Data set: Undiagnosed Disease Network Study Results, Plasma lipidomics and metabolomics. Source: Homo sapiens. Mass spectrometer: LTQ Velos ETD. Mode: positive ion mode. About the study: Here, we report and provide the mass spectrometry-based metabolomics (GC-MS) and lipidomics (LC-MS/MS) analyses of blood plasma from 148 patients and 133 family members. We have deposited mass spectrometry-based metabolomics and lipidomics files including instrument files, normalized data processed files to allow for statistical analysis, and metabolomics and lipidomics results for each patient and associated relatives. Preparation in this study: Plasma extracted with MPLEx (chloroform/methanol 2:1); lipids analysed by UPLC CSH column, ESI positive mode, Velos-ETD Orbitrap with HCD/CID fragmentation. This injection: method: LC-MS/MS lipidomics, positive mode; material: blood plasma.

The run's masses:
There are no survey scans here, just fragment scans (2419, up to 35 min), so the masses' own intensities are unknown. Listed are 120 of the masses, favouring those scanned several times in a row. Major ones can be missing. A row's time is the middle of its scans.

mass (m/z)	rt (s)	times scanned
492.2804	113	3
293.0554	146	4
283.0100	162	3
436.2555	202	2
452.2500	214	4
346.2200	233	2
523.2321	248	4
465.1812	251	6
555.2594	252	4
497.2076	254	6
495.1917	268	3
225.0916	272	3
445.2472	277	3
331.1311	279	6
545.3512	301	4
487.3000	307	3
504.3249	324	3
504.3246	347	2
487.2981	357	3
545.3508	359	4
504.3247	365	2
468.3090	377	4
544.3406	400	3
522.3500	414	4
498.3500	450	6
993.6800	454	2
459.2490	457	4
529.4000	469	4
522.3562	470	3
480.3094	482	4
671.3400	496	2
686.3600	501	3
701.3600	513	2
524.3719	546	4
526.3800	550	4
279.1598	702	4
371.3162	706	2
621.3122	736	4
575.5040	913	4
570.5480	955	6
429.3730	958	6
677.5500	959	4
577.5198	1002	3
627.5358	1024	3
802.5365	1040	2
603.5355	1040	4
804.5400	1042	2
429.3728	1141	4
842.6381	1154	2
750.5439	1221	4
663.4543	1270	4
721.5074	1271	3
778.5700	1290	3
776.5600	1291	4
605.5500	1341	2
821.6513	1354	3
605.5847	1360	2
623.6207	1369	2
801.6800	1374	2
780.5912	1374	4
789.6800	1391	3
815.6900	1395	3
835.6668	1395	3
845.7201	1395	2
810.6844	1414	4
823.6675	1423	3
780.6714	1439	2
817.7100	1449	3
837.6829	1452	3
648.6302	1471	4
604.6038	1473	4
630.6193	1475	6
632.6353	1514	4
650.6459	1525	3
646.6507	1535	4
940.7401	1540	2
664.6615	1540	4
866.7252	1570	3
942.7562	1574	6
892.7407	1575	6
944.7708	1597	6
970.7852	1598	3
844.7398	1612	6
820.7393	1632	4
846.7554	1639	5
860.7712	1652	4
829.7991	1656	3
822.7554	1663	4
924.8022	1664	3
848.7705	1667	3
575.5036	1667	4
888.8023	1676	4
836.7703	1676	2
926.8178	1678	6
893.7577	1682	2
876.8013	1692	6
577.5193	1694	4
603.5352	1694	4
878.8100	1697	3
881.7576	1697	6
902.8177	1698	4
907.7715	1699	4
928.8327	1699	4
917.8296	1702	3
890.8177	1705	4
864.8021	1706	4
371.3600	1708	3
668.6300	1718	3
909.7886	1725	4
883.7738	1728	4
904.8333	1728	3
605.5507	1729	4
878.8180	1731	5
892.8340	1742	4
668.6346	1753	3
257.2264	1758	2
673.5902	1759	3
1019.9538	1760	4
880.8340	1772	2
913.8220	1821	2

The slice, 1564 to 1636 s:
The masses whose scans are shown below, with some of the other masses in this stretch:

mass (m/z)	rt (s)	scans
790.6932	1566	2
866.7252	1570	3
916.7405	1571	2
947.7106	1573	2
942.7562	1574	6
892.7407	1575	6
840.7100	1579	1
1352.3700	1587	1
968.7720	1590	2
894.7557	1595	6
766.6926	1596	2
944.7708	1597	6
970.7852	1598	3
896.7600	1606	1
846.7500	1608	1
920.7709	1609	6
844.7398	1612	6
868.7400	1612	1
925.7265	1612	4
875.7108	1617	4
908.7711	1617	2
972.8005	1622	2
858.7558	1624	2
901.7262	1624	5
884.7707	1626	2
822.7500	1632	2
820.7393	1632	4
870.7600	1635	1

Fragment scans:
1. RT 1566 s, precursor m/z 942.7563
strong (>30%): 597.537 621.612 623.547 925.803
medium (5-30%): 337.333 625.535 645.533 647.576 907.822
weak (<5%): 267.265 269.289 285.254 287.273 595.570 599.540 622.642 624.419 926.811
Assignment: Best ion formula, uncertain: C61H100NO6+.

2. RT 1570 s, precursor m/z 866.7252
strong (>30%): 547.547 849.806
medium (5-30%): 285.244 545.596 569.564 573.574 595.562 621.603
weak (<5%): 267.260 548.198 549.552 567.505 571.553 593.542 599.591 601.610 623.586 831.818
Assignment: Best ion formula, uncertain: C55H96NO6+.
Peak formulas, by exact mass:
  285.244 C17H33O3+
  547.547 C37H71O2+

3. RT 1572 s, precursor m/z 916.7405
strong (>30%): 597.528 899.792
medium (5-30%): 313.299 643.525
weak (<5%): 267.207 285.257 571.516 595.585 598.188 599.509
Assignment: Best ion formula, uncertain: C59H98NO6+. Likely class: Glycerolipids.
Peak formulas, by exact mass:
  597.528 C43H67N+•

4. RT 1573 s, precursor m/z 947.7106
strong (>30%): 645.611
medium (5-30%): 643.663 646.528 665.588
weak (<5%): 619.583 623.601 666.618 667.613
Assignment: Best ion formula, uncertain: C61H96NaO6+. A better scan would help confirm this.

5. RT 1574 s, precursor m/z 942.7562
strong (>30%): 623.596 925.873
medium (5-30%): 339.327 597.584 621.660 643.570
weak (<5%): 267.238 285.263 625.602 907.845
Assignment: Best ion formula, uncertain: C61H100NO6+.
Peak formulas, by exact mass:
  339.327 C22H43O2+
  597.584 C38H77O4+
  623.596 C40H79O4+

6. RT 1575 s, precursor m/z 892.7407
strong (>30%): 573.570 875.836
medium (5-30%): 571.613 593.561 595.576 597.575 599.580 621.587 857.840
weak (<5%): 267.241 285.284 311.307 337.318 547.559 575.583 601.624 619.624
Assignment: Best ion formula, uncertain: C57H98NO6+. A better scan would help confirm this.

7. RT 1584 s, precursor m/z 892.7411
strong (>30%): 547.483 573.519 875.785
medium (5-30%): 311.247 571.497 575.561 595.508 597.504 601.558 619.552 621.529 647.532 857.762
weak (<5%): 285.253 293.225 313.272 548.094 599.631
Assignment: Best ion formula, uncertain: C57H98NO6+.

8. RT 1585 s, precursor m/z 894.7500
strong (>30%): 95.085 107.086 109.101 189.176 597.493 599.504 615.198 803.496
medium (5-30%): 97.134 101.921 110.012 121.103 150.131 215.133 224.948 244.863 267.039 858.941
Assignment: Best ion formula, uncertain: C57H98NO6+. What was isolated is the M+2 isotope of that ion.

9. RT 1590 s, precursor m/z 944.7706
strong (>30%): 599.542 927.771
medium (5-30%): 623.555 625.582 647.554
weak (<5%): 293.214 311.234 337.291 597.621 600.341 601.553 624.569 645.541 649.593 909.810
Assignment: Best ion formula, uncertain: C61H102NO6+.
Peak formulas, by exact mass:
  599.542 C40H71O3+
  623.555 C46H71+
  927.771 C61H101NO5+•

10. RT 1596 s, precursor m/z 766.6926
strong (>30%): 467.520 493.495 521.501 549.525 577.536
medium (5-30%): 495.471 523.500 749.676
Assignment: Best ion formula, uncertain: C47H92NO6+.

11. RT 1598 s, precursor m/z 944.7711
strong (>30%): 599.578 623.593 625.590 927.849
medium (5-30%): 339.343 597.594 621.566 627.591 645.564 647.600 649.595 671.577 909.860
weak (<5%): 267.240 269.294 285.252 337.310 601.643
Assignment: Best ion formula, uncertain: C61H102NO6+.

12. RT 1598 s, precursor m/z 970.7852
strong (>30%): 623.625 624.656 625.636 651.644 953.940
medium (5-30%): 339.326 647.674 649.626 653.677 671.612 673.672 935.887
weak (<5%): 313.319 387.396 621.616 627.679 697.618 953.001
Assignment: Best ion formula, uncertain: C63H104NO6+.
Peak formulas, by exact mass:
  339.326 C22H43O2+
  624.656 C45H84+•
  647.674 C44H87O2+
  651.644 C46H83O+
  671.612 C48H79O+

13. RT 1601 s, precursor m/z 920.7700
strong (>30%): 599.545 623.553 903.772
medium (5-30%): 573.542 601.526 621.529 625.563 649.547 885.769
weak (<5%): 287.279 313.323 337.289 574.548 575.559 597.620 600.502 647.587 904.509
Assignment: Best ion formula, uncertain: C59H102NO6+.
Peak formulas, by exact mass:
  337.289 C25H37+
  573.542 C42H69+
  597.620 C39H81O3+
  599.545 C43H69N+•
  600.502 C38H66NO4+
  601.526 C42H67NO+•
  649.547 C43H71NO3+•
  903.772 C59H101NO5+•

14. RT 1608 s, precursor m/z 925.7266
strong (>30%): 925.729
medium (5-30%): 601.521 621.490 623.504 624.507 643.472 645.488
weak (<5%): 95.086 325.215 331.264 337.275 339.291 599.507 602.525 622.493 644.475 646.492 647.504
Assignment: Best ion formula, uncertain: C59H98NaO6+.
Peak formulas, by exact mass:
  95.086 C7H11+
  325.215 C20H30NaO2+
  331.264 C22H35O2+
  337.275 C21H37O3+
  339.291 C21H39O3+
  599.507 C39H67O4+
  601.521 C39H69O4+
  621.490 C41H65O4+
  925.729 precursor

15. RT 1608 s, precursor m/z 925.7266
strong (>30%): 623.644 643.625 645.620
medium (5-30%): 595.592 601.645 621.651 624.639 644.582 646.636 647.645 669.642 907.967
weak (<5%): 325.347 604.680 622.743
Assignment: Best ion formula, uncertain: C59H98NaO6+. A better scan would help confirm this.
Peak formulas, by exact mass:
  643.625 C40H83O5+
  645.620 C43H81O3+
  669.642 C42H85O5+

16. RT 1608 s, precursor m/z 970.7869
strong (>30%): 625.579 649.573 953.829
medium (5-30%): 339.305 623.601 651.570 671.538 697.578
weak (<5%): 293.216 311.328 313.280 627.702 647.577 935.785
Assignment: Best ion formula, uncertain: C63H104NO6+.
Peak formulas, by exact mass:
  339.305 C25H39+
  625.579 C39H77O5+
  647.577 C45H75O2+
  649.573 C48H73+
  651.570 C44H75O3+
  697.578 C45H77O5+

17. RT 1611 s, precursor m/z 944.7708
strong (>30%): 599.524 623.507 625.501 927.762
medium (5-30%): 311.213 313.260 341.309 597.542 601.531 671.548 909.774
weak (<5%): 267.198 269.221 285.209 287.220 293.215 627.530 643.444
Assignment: Best ion formula, uncertain: C61H102NO6+.
Peak formulas, by exact mass:
  597.542 C44H69+
  599.524 C36H71O6+
  623.507 C41H67O4+
  625.501 C44H65O2+
  671.548 C42H73NO5+•

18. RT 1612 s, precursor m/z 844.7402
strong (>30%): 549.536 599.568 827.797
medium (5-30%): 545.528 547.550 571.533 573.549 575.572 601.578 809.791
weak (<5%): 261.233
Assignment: The ion is C53H98NO6+. A better scan would help confirm this.

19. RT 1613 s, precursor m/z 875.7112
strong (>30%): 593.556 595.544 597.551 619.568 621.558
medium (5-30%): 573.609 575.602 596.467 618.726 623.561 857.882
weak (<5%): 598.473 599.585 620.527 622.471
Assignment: C55H96NaO6+; most likely C55H96O6 as [M+Na]+. No structure assigned. A better scan would help confirm this.
Peak formulas, by exact mass:
  619.568 C40H75O4+
  621.558 C41H74NaO2+

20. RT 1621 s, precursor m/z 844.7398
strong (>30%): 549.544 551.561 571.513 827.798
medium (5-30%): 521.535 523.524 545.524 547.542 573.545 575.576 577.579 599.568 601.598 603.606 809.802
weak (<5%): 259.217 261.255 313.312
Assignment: The ion is C53H98NO6+. A better scan would help confirm this.

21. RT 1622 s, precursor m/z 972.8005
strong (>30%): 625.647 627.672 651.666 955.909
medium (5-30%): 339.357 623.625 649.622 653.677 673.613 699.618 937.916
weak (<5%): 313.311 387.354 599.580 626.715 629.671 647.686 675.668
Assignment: Best ion formula, uncertain: C63H106NO6+.

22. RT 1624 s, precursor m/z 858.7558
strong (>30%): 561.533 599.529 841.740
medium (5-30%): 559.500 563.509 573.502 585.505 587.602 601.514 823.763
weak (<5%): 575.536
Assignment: The ion is C54H100NO6+. A better scan would help confirm this.

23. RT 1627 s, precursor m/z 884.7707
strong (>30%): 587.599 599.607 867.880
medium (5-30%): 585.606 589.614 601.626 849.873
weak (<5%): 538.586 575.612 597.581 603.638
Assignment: Best ion formula, uncertain: C56H102NO6+. A better scan would help confirm this.

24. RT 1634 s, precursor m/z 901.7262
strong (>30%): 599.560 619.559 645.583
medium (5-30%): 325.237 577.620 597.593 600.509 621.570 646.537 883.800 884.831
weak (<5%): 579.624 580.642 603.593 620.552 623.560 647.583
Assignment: Best ion formula, uncertain: C57H98NaO6+.
Peak formulas, by exact mass:
  325.237 C19H33O4+
  597.593 C40H78NaO+
  599.560 C37H75O5+

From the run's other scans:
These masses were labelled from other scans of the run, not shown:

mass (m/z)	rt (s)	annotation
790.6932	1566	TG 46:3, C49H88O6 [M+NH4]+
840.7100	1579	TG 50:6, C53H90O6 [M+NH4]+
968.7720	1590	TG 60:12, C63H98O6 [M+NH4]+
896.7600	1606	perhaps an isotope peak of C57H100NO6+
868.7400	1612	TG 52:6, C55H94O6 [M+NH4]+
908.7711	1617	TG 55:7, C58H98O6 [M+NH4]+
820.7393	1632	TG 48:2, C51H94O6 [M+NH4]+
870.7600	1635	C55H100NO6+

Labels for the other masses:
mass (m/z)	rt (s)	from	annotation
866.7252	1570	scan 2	tentatively C55H96NO6+
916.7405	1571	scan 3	tentatively C59H98NO6+
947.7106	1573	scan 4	tentatively C61H96NaO6+
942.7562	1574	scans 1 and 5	tentatively C61H100NO6+
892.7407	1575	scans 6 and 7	tentatively C57H98NO6+
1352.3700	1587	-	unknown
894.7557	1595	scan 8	perhaps an isotope peak of C57H98NO6+
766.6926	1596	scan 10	tentatively C47H92NO6+
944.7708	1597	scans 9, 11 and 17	tentatively C61H102NO6+
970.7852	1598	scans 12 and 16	tentatively C63H104NO6+
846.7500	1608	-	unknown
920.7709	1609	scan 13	tentatively C59H102NO6+
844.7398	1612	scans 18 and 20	probably C53H98NO6+
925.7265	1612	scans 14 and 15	tentatively C59H98NaO6+
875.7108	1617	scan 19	probably C55H96O6 [M+Na]+
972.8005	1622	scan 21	tentatively C63H106NO6+
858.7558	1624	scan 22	probably C54H100NO6+
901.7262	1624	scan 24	tentatively C57H98NaO6+
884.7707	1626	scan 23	tentatively C56H102NO6+
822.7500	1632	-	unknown